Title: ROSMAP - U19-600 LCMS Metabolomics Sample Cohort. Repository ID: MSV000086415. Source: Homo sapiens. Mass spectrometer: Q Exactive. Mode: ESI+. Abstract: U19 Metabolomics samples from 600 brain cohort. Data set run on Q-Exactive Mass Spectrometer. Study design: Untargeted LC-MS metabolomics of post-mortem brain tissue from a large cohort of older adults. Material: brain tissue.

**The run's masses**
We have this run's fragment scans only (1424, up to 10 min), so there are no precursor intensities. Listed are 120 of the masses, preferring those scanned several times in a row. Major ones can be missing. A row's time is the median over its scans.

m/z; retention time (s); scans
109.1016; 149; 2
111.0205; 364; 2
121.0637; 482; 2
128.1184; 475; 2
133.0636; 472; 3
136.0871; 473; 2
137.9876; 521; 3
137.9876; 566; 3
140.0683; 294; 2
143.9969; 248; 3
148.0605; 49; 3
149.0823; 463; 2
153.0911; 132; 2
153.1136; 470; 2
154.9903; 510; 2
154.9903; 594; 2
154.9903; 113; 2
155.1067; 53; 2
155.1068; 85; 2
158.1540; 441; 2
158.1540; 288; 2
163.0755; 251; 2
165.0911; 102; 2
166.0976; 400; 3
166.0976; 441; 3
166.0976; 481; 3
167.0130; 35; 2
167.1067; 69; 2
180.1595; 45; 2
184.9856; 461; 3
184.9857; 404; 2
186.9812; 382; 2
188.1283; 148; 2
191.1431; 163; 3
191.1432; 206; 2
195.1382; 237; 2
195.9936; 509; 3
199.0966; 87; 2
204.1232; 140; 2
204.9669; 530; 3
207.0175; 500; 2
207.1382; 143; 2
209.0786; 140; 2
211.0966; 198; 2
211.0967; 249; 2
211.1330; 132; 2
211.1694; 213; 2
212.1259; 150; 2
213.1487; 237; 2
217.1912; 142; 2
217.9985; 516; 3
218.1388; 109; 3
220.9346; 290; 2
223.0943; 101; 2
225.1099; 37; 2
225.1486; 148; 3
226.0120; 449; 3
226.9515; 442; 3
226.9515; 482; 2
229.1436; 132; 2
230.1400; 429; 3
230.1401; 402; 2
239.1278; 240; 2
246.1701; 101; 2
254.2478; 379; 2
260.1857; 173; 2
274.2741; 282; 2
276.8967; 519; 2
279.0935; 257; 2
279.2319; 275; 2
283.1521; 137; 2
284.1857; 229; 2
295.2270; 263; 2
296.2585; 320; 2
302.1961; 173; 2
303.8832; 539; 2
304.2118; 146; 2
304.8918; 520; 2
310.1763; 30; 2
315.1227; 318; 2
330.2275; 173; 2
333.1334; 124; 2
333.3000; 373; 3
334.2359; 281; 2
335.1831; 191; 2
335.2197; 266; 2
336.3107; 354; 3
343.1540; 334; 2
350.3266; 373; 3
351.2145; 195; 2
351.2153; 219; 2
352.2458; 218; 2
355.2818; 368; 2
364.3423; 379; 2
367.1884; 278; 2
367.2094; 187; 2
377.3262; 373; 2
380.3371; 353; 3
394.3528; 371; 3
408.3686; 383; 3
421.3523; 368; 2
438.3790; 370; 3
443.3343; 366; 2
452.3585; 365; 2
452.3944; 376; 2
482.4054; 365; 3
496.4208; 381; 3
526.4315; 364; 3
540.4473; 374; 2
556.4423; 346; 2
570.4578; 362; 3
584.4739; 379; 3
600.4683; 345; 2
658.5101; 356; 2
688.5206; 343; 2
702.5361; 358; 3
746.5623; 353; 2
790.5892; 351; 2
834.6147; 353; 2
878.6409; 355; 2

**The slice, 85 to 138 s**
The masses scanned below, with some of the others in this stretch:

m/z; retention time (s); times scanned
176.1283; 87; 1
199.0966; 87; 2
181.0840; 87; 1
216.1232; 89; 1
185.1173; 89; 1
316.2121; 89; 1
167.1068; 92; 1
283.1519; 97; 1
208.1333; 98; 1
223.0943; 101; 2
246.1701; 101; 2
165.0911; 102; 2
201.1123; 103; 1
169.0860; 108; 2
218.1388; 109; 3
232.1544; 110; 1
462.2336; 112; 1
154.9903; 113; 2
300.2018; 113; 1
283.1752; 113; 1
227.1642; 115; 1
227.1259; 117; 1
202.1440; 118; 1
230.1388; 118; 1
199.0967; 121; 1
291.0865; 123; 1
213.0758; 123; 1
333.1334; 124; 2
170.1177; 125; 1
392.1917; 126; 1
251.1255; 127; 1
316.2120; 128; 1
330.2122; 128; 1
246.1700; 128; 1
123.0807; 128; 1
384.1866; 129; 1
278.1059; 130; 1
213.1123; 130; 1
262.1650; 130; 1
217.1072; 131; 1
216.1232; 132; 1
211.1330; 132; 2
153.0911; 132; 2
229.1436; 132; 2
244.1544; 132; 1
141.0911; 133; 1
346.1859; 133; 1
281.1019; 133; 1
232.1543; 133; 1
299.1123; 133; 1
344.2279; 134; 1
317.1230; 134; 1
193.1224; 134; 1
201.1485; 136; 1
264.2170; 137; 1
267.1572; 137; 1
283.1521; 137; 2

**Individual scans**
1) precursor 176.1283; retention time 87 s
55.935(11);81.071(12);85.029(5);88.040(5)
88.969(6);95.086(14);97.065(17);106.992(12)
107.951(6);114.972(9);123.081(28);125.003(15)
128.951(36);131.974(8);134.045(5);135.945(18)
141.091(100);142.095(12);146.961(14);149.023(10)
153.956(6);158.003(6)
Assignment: C8H18NO3+; most likely C8H14O3 as [M+NH4]+. No structure assigned.
Possible structures for C8H14O3 [M+NH4]+ (probability):
- 0.05 5-ethyl-5-[(1R)-1-hydroxyethyl]oxolan-2-one, CCC1(C(C)O)CCC(=O)O1
- 0.05 4-ethyl-5-oxohexanoic acid, CCC(CCC(=O)O)C(C)=O
- 0.04 6-(1-hydroxyethyl)-5-methyloxan-2-one, CC(O)C1OC(=O)CCC1C
- 0.86 not listed
Peaks:
- m/z 81.071 C6H9+
- m/z 85.029 C4H5O2+
- m/z 95.086 C7H11+
- m/z 97.065 C6H9O+
- m/z 123.081 C8H11O+
- m/z 141.091 C8H13O2+

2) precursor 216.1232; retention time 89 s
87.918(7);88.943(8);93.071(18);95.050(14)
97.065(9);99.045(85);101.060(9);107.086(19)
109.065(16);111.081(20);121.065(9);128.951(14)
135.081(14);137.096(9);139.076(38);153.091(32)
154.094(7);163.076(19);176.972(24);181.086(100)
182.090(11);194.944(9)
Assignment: C10H18NO4+; most likely C10H14O4 as [M+NH4]+. No structure assigned.
Possible structures for C10H14O4 [M+NH4]+ (probability):
- 0.22 1-(2-methyl-5-oxooxolan-2-yl)pentane-1,4-dione, CC(=O)CCC(=O)C1(C)CCC(=O)O1
- 0.03 CC1C2OC3(C)CC(=O)C1CC3(O)O2
- 0.75 not listed
Peaks:
- m/z 93.071 C7H9+
- m/z 95.050 C6H7O+
- m/z 97.065 C6H9O+
- m/z 99.045 C5H7O2+
- m/z 101.060 C5H9O2+
- m/z 107.086 C8H11+
- m/z 109.065 C7H9O+
- m/z 111.081 C7H11O+
- m/z 121.065 C8H9O+
- m/z 135.081 C9H11O+
- m/z 137.096 C9H13O+
- m/z 139.076 C8H11O2+
- m/z 153.091 C9H13O2+
- m/z 163.076 C10H11O2+
- m/z 181.086 C10H13O3+

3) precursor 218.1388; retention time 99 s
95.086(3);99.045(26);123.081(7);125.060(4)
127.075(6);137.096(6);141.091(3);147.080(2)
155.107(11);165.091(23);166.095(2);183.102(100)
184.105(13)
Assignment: C10H20NO4+; most likely C10H16O4 as [M+NH4]+. No structure assigned.
Possible structures for C10H16O4 [M+NH4]+ (probability):
- 0.18 6,9-dioxo-decanoic acid, CC(=O)CCC(=O)CCCCC(=O)O
- 0.82 not listed
Peaks:
- m/z 99.045 C5H7O2+
- m/z 123.081 C8H11O+
- m/z 127.075 C7H11O2+
- m/z 137.096 C9H13O+
- m/z 155.107 C9H15O2+
- m/z 165.091 C10H13O2+
- m/z 183.102 C10H15O3+

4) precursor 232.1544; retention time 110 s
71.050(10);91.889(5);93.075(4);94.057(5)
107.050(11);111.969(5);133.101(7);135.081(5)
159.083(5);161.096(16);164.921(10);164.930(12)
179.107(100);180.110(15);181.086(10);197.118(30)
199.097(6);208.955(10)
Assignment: C11H22NO4+; most likely C11H18O4 as [M+NH4]+. No structure assigned.
Peaks:
- m/z 71.050 C4H7O+
- m/z 107.050 C7H7O+
- m/z 133.101 C10H13+
- m/z 135.081 C9H11O+
- m/z 161.096 C11H13O+
- m/z 179.107 C11H15O2+
- m/z 197.118 C11H17O3+

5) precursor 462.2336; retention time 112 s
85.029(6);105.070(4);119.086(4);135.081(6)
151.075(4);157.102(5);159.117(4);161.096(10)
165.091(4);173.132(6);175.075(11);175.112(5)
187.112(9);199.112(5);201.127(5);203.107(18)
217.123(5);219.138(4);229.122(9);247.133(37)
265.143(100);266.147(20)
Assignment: C21H36NO10+; most likely C21H32O10 as [M+NH4]+. No structure assigned. Likely class: Prenol lipids.
Possible structures for C21H32O10 [M+NH4]+ (probability):
- 0.27 dihydrophaseic acid 4-O-glucoside, CC(C=CC1(O)C2(C)COC1(C)CC(OC1OC(CO)C(O)C(O)C1O)C2)=CC(=O)O
- 0.05 CC1C2(OC3OC(CO)C(O)C(O)C3O)CC34CC(=O)OC3(CC(O)C4C)C1(C)CO2
- 0.68 not listed
Peaks:
- m/z 85.029 C4H5O2+
- m/z 135.081 C9H11O+
- m/z 151.075 C9H11O2+
- m/z 157.102 C12H13+
- m/z 159.117 C12H15+
- m/z 161.096 C11H13O+
- m/z 165.091 C10H13O2+
- m/z 175.075 C11H11O2+
- m/z 175.112 C12H15O+
- m/z 187.112 C13H15O+
- m/z 199.112 C14H15O+
- m/z 201.127 C14H17O+
- m/z 203.107 C13H15O2+
- m/z 217.123 C14H17O2+
- m/z 219.138 C14H19O2+
- m/z 247.133 C15H19O3+
- m/z 265.143 C15H21O4+

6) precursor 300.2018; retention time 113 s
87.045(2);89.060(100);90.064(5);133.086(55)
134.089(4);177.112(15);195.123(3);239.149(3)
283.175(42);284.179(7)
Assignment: Hexaethylene glycol, OCCOCCOCCOCCOCCOCCO; C12H26O7, [M+NH4]+. No standard was run.
Possible structures for C12H26O7 [M+NH4]+ (probability):
- 0.94 Hexaethylene glycol, OCCOCCOCCOCCOCCOCCO
- 0.06 not listed
Peaks:
- m/z 89.060 C4H9O2+ from *CCOCCO
- m/z 133.086 C6H13O3+ from *CCOCCOCCO
- m/z 283.175 C12H27O7+

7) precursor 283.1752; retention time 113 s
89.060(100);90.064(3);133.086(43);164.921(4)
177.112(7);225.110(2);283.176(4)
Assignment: Elutes with scan 6, and together they fit one molecule, C12H26O7, as [M+NH4]+ there and [M+H]+ here. Likely Hexaethylene glycol, OCCOCCOCCOCCOCCOCCO (C12H26O7, [M+H]+).
Possible structures for C12H26O7 [M+H]+ (probability):
- 0.82 Hexaethylene glycol, OCCOCCOCCOCCOCCOCCO
- 0.18 not listed
Peaks:
- m/z 89.060 C4H9O2+ from *CCOCCO
- m/z 133.086 C6H13O3+ from *CCOCCOCCO
- m/z 177.112 C8H17O4+ from *CCOCCOCCOCCO
- m/z 283.176 C12H27O7+ (precursor)

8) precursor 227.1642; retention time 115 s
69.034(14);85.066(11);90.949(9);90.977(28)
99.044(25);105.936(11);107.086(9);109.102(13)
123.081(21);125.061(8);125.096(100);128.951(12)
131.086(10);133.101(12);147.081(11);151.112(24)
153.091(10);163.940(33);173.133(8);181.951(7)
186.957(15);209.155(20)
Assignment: C13H23O3+; most likely C13H22O3 as [M+H]+. No structure assigned.
Peaks:
- m/z 69.034 C4H5O+
- m/z 85.066 C5H9O+
- m/z 99.044 C5H7O2+
- m/z 107.086 C8H11+
- m/z 109.102 C8H13+
- m/z 123.081 C8H11O+
- m/z 125.061 C7H9O2+
- m/z 125.096 C8H13O+
- m/z 131.086 C10H11+
- m/z 133.101 C10H13+
- m/z 147.081 C10H11O+
- m/z 151.112 C10H15O+
- m/z 153.091 C9H13O2+
- m/z 173.133 C13H17+
- m/z 209.155 C13H21O2+

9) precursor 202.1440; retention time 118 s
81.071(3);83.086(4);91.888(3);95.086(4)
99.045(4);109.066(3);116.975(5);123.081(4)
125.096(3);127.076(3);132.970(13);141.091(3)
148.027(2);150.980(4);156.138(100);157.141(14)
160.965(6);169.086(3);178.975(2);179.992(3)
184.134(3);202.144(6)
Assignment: Composition C10H20NO3+; not identified further.
Peaks:
- m/z 95.086 C7H11+
- m/z 99.045 C5H7O2+
- m/z 156.138 C9H18NO+
- m/z 202.144 C10H20NO3+ (precursor)

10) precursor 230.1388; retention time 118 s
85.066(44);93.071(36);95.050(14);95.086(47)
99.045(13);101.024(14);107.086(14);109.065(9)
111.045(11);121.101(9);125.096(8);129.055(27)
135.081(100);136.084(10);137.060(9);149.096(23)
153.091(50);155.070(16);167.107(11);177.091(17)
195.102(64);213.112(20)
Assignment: C11H20NO4+; most likely C11H16O4 as [M+NH4]+. No structure assigned.
Peaks:
- m/z 85.066 C5H9O+
- m/z 93.071 C7H9+
- m/z 95.050 C6H7O+
- m/z 95.086 C7H11+
- m/z 99.045 C5H7O2+
- m/z 101.024 C4H5O3+
- m/z 107.086 C8H11+
- m/z 109.065 C7H9O+
- m/z 111.045 C6H7O2+
- m/z 121.101 C9H13+
- m/z 125.096 C8H13O+
- m/z 129.055 C6H9O3+
- m/z 135.081 C9H11O+
- m/z 137.060 C8H9O2+
- m/z 149.096 C10H13O+
- m/z 153.091 C9H13O2+
- m/z 155.070 C8H11O3+
- m/z 167.107 C10H15O2+
- m/z 177.091 C11H13O2+
- m/z 195.102 C11H15O3+
- m/z 213.112 C11H17O4+

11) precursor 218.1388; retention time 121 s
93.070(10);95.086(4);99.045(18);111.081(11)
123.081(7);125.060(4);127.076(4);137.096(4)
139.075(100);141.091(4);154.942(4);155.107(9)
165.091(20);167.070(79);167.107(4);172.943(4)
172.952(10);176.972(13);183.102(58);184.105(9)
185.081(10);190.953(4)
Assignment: C10H20NO4+; most likely C10H16O4 as [M+NH4]+. No structure assigned.
Peaks:
- m/z 93.070 C7H9+
- m/z 99.045 C5H7O2+
- m/z 111.081 C7H11O+
- m/z 123.081 C8H11O+
- m/z 127.076 C7H11O2+
- m/z 137.096 C9H13O+
- m/z 139.075 C8H11O2+
- m/z 155.107 C9H15O2+
- m/z 165.091 C10H13O2+
- m/z 183.102 C10H15O3+

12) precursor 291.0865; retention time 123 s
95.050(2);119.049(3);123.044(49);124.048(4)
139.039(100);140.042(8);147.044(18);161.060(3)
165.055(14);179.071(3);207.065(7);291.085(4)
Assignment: Level 2: epicatechin | C15H14O6 | [M+H]+ | Oc1cc(O)c2c(c1)OC(c1ccc(O)c(O)c1)C(O)C2 The isomer 3`,4,4`,5,7-Pentahydroxyflavan (Oc1cc(O)c2c(c1)OC(c1ccc(O)c(O)c1)CC2O) fits about as well.
Peaks:
- m/z 95.050 C6H7O+
- m/z 119.049 C8H7O+
- m/z 123.044 C7H7O2+
- m/z 139.039 C7H7O3+
- m/z 147.044 C9H7O2+
- m/z 161.060 C10H9O2+
- m/z 165.055 C9H9O3+
- m/z 179.071 C10H11O3+
- m/z 207.065 C11H11O4+
- m/z 291.085 C15H15O6+ (precursor)

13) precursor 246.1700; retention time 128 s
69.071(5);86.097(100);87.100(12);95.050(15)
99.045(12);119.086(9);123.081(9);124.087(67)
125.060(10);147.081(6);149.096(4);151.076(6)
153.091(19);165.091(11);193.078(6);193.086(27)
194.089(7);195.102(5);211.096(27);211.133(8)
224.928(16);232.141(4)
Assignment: Composition C12H24NO4+; not identified further.
Peaks:
- m/z 69.071 C5H9+
- m/z 95.050 C6H7O+
- m/z 99.045 C5H7O2+
- m/z 119.086 C9H11+
- m/z 123.081 C8H11O+
- m/z 125.060 C7H9O2+
- m/z 147.081 C10H11O+
- m/z 151.076 C9H11O2+
- m/z 153.091 C9H13O2+
- m/z 165.091 C10H13O2+
- m/z 211.133 C12H19O3+

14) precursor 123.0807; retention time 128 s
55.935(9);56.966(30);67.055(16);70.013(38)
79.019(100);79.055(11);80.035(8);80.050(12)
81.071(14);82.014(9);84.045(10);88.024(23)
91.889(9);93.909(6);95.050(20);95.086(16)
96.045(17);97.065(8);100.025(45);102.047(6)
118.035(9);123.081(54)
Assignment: C8H11O+; most likely C8H10O as [M+H]+. No structure assigned.
Peaks:
- m/z 67.055 C5H7+
- m/z 79.019 C5H3O+
- m/z 79.055 C6H7+
- m/z 81.071 C6H9+
- m/z 95.050 C6H7O+
- m/z 95.086 C7H11+
- m/z 97.065 C6H9O+
- m/z 123.081 C8H11O+ (precursor)

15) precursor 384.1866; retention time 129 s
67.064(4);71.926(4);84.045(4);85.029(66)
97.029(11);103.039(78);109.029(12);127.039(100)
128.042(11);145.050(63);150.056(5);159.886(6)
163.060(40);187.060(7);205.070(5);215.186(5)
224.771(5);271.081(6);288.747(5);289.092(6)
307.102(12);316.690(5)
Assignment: C15H30NO10+; most likely C15H26O10 as [M+NH4]+. No structure assigned.
Possible structures for C15H26O10 [M+NH4]+ (probability):
- 0.22 CC(C)OC1OC(COC(=O)CC(C)(O)CC(=O)O)C(O)C(O)C1O
- 0.13 CC(C)OC1OC(CO)C(OC(=O)CC(C)(O)CC(=O)O)C(O)C1O
- 0.65 not listed
Peaks:
- m/z 85.029 C4H5O2+
- m/z 97.029 C5H5O2+
- m/z 103.039 C4H7O3+
- m/z 109.029 C6H5O2+
- m/z 127.039 C6H7O3+
- m/z 145.050 C6H9O4+
- m/z 163.060 C6H11O5+
- m/z 187.060 C8H11O5+
- m/z 289.092 C12H17O8+

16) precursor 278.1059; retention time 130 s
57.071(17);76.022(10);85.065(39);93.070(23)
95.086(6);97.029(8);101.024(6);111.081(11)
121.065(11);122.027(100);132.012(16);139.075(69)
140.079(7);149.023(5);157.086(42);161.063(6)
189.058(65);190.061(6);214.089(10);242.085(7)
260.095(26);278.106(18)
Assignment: C11H20NO5S+; most likely C11H19NO5S as [M+H]+. No structure assigned.
Peaks:
- m/z 57.071 C4H9+
- m/z 76.022 C2H6NS+
- m/z 85.065 C5H9O+
- m/z 93.070 C7H9+
- m/z 95.086 C7H11+
- m/z 97.029 C5H5O2+
- m/z 101.024 C4H5O3+
- m/z 111.081 C7H11O+
- m/z 121.065 C8H9O+
- m/z 122.027 C3H8NO2S+
- m/z 132.012 C4H6NO2S+
- m/z 139.075 C8H11O2+
- m/z 149.023 C8H5O3+
- m/z 157.086 C8H13O3+
- m/z 161.063 C7H13O2S+
- m/z 189.058 C8H13O3S+
- m/z 214.089 C10H16NO2S+
- m/z 242.085 C11H16NO3S+
- m/z 260.095 C11H18NO4S+
- m/z 278.106 C11H20NO5S+ (precursor)

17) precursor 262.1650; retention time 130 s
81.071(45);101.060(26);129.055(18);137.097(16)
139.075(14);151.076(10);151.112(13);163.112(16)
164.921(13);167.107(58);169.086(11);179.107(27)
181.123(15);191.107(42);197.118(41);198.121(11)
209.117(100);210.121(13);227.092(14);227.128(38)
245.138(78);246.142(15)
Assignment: Composition C12H24NO5+; not identified further.
Peaks:
- m/z 81.071 C6H9+
- m/z 101.060 C5H9O2+
- m/z 129.055 C6H9O3+
- m/z 137.097 C9H13O+
- m/z 139.075 C8H11O2+
- m/z 151.076 C9H11O2+
- m/z 151.112 C10H15O+
- m/z 163.112 C11H15O+
- m/z 167.107 C10H15O2+
- m/z 169.086 C9H13O3+
- m/z 179.107 C11H15O2+
- m/z 181.123 C11H17O2+
- m/z 191.107 C12H15O2+
- m/z 197.118 C11H17O3+
- m/z 209.117 C12H17O3+
- m/z 227.128 C12H19O4+
- m/z 245.138 C12H21O5+

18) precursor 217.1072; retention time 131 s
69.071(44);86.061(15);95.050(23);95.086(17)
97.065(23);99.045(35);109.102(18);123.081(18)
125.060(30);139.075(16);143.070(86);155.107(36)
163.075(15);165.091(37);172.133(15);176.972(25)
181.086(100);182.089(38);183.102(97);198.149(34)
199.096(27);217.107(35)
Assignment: Composition C10H17O5+; not identified further.
Peaks:
- m/z 69.071 C5H9+
- m/z 95.050 C6H7O+
- m/z 95.086 C7H11+
- m/z 97.065 C6H9O+
- m/z 99.045 C5H7O2+
- m/z 109.102 C8H13+
- m/z 123.081 C8H11O+
- m/z 125.060 C7H9O2+
- m/z 139.075 C8H11O2+
- m/z 143.070 C7H11O3+
- m/z 155.107 C9H15O2+
- m/z 163.075 C10H11O2+
- m/z 181.086 C10H13O3+
- m/z 199.096 C10H15O4+
- m/z 217.107 C10H17O5+ (precursor)

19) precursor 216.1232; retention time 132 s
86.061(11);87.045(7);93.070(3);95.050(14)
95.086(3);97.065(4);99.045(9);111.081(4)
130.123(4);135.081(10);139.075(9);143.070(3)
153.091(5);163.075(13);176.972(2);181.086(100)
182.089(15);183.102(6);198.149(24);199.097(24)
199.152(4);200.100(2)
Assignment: Composition C10H18NO4+; not identified further.
Peaks:
- m/z 87.045 C4H7O2+
- m/z 95.050 C6H7O+
- m/z 97.065 C6H9O+
- m/z 99.045 C5H7O2+
- m/z 111.081 C7H11O+
- m/z 135.081 C9H11O+
- m/z 139.075 C8H11O2+
- m/z 153.091 C9H13O2+
- m/z 163.075 C10H11O2+
- m/z 181.086 C10H13O3+
- m/z 199.097 C10H15O4+

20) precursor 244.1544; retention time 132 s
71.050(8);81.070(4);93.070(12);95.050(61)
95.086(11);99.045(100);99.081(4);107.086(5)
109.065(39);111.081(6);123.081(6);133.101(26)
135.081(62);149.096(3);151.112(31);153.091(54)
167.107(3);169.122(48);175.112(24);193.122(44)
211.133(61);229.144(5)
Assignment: Composition C12H22NO4+; not identified further.
Peaks:
- m/z 71.050 C4H7O+
- m/z 81.070 C6H9+
- m/z 93.070 C7H9+
- m/z 95.050 C6H7O+
- m/z 95.086 C7H11+
- m/z 99.045 C5H7O2+
- m/z 99.081 C6H11O+
- m/z 107.086 C8H11+
- m/z 109.065 C7H9O+
- m/z 111.081 C7H11O+
- m/z 123.081 C8H11O+
- m/z 133.101 C10H13+
- m/z 135.081 C9H11O+
- m/z 151.112 C10H15O+
- m/z 153.091 C9H13O2+
- m/z 169.122 C10H17O2+

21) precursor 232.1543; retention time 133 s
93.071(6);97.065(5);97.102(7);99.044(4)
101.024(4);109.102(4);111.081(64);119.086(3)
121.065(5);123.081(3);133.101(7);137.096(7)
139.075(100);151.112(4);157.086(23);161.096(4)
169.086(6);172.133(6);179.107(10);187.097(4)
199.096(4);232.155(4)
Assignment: C11H22NO4+; most likely C11H18O4 as [M+NH4]+. No structure assigned.
Peaks:
- m/z 93.071 C7H9+
- m/z 97.065 C6H9O+
- m/z 97.102 C7H13+
- m/z 99.044 C5H7O2+
- m/z 101.024 C4H5O3+
- m/z 111.081 C7H11O+
- m/z 121.065 C8H9O+
- m/z 133.101 C10H13+
- m/z 137.096 C9H13O+
- m/z 139.075 C8H11O2+
- m/z 151.112 C10H15O+
- m/z 157.086 C8H13O3+
- m/z 161.096 C11H13O+
- m/z 169.086 C9H13O3+
- m/z 172.133 C9H18NO2+
- m/z 179.107 C11H15O2+
- m/z 187.097 C9H15O4+
- m/z 232.155 C11H22NO4+ (precursor)

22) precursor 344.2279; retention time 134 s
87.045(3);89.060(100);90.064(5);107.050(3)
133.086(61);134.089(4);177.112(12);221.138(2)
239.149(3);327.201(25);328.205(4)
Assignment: heptaethylene glycol, OCCOCCOCCOCCOCCOCCOCCO; C14H30O8, [M+NH4]+. No standard was run.
Possible structures for C14H30O8 [M+NH4]+ (probability):
- 0.96 heptaethylene glycol, OCCOCCOCCOCCOCCOCCOCCO
- 0.04 not listed
Peaks:
- m/z 89.060 C4H9O2+ from *CCOCCO
- m/z 133.086 C6H13O3+ from *CCOCCOCCO
- m/z 177.112 C8H17O4+ from *CCOCCOCCOCCO

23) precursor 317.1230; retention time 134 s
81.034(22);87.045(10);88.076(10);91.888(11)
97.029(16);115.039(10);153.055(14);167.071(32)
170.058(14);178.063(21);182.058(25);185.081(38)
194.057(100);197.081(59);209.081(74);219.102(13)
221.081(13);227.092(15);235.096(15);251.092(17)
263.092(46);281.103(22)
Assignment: C14H21O8+; most likely C14H20O8 as [M+H]+. No structure assigned.
Peaks:
- m/z 81.034 C5H5O+
- m/z 87.045 C4H7O2+
- m/z 97.029 C5H5O2+
- m/z 115.039 C5H7O3+
- m/z 153.055 C8H9O3+
- m/z 167.071 C9H11O3+
- m/z 170.058 C8H10O4+•
- m/z 178.063 C10H10O3+•
- m/z 182.058 C9H10O4+•
- m/z 185.081 C9H13O4+
- m/z 194.057 C10H10O4+•
- m/z 197.081 C10H13O4+
- m/z 209.081 C11H13O4+
- m/z 219.102 C13H15O3+
- m/z 221.081 C12H13O4+
- m/z 227.092 C11H15O5+
- m/z 235.096 C13H15O4+
- m/z 251.092 C13H15O5+
- m/z 263.092 C14H15O5+
- m/z 281.103 C14H17O6+

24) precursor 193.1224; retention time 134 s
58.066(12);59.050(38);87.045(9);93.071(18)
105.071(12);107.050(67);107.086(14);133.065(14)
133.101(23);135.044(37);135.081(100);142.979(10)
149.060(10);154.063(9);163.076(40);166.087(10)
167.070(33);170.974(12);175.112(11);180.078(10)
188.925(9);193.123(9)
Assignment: Composition C12H17O2+; not identified further.
Peaks:
- m/z 59.050 C3H7O+
- m/z 87.045 C4H7O2+
- m/z 93.071 C7H9+
- m/z 105.071 C8H9+
- m/z 107.050 C7H7O+
- m/z 107.086 C8H11+
- m/z 133.065 C9H9O+
- m/z 133.101 C10H13+
- m/z 135.044 C8H7O2+
- m/z 135.081 C9H11O+
- m/z 149.060 C9H9O2+
- m/z 163.076 C10H11O2+
- m/z 175.112 C12H15O+
- m/z 193.123 C12H17O2+ (precursor)

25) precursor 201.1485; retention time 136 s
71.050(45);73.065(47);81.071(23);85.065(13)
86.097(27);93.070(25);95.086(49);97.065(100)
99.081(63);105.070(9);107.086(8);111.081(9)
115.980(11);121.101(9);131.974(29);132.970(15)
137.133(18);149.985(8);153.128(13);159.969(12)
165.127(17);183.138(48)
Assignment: Precursor ion composition C11H21O3+; no structure assigned.
Peaks:
- m/z 71.050 C4H7O+
- m/z 73.065 C4H9O+
- m/z 81.071 C6H9+
- m/z 85.065 C5H9O+
- m/z 93.070 C7H9+
- m/z 95.086 C7H11+
- m/z 97.065 C6H9O+
- m/z 99.081 C6H11O+
- m/z 105.070 C8H9+
- m/z 107.086 C8H11+
- m/z 111.081 C7H11O+
- m/z 121.101 C9H13+
- m/z 137.133 C10H17+
- m/z 153.128 C10H17O+
- m/z 165.127 C11H17O+
- m/z 183.138 C11H19O2+

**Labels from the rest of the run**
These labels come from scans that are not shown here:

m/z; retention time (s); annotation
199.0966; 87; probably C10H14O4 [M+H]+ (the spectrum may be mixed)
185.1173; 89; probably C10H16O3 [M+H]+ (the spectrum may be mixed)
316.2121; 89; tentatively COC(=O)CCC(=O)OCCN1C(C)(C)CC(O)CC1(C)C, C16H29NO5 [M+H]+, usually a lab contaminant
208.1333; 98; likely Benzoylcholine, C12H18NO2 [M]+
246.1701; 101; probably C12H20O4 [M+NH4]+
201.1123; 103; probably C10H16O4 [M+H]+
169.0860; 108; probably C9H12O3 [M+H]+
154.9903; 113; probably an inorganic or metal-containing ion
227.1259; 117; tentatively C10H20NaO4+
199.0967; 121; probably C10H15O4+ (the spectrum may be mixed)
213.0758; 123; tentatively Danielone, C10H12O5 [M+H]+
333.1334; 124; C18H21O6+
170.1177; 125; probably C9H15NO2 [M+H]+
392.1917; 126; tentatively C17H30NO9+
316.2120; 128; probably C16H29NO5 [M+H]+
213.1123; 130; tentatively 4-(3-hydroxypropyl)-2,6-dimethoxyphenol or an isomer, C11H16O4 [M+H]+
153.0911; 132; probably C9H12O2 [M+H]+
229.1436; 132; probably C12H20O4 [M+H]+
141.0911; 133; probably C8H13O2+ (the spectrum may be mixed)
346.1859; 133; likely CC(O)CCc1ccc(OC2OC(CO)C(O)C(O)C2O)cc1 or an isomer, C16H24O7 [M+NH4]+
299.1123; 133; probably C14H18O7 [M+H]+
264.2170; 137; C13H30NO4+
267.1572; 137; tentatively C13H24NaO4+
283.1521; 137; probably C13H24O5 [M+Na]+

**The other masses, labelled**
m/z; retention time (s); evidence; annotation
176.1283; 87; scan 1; probably C8H14O3 [M+NH4]+
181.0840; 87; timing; probably [M+Na]+ of the molecule that gives 176.1283 (C8H14O3)
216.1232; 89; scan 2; probably C10H14O4 [M+NH4]+
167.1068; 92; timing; probably [M+H-H2O]+ of the molecule that gives 185.1173 (C10H16O3)
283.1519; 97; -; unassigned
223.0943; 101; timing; probably [M+Na]+ of the molecule that gives 201.1123 (C10H16O4)
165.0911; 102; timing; probably [M+H-2H2O]+ of the molecule that gives 201.1123 (C10H16O4)
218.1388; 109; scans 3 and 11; probably C10H16O4 [M+NH4]+
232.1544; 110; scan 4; probably C11H18O4 [M+NH4]+
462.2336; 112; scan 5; probably C21H32O10 [M+NH4]+
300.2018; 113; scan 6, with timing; probably [M+NH4]+ of the molecule that gives 283.1752 (likely Hexaethylene glycol), usually a lab contaminant
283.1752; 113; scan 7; likely Hexaethylene glycol, C12H26O7 [M+H]+, usually a lab contaminant
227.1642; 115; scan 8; probably C13H22O3 [M+H]+
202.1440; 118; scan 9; C10H20NO3+
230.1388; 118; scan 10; probably C11H16O4 [M+NH4]+
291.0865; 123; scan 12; putatively epicatechin or an isomer, C15H14O6 [M+H]+
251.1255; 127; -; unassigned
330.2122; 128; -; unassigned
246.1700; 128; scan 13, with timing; probably [M+NH4]+ of the molecule that gives 229.1436 (C12H20O4)
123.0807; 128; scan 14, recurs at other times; probably C8H10O [M+H]+ (perhaps background, or a peak's tail)
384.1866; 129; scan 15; probably C15H26O10 [M+NH4]+
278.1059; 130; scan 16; probably C11H19NO5S [M+H]+
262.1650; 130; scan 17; C12H24NO5+
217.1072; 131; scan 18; C10H17O5+
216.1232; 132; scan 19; C10H18NO4+
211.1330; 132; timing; probably [M+H-H2O]+ of the molecule that gives 229.1436 (C12H20O4)
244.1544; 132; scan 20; C12H22NO4+
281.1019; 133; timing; probably [M+H-2H2O]+ of the molecule that gives 317.1230 (C14H20O8)
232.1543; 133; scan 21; probably C11H18O4 [M+NH4]+
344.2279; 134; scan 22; heptaethylene glycol, C14H30O8 [M+NH4]+, usually a lab contaminant
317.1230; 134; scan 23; probably C14H20O8 [M+H]+
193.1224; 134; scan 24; C12H17O2+
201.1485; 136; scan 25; C11H21O3+

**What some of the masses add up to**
- At 87 s, 2 masses probably come from one molecule, C8H14O3: 176.1283 [M+NH4]+ and 181.0840 [M+Na]+.
- At 89 s, 2 masses probably come from one molecule, C10H16O3: 185.1173 [M+H]+ and 167.1068 [M+H-H2O]+.
- At 103 s, 3 masses probably come from one molecule, C10H16O4: 201.1123 [M+H]+, 223.0943 [M+Na]+ and 165.0911 [M+H-2H2O]+.
- At 113 s, 2 masses probably come from one molecule, likely Hexaethylene glycol (C12H26O7), usually a lab contaminant: 283.1752 [M+H]+ and 300.2018 [M+NH4]+.
- At 132 s, 3 masses probably come from one molecule, C12H20O4: 229.1436 [M+H]+, 246.1700 [M+NH4]+ and 211.1330 [M+H-H2O]+.
- At 134 s, 2 masses probably come from one molecule, C14H20O8: 317.1230 [M+H]+ and 281.1019 [M+H-2H2O]+.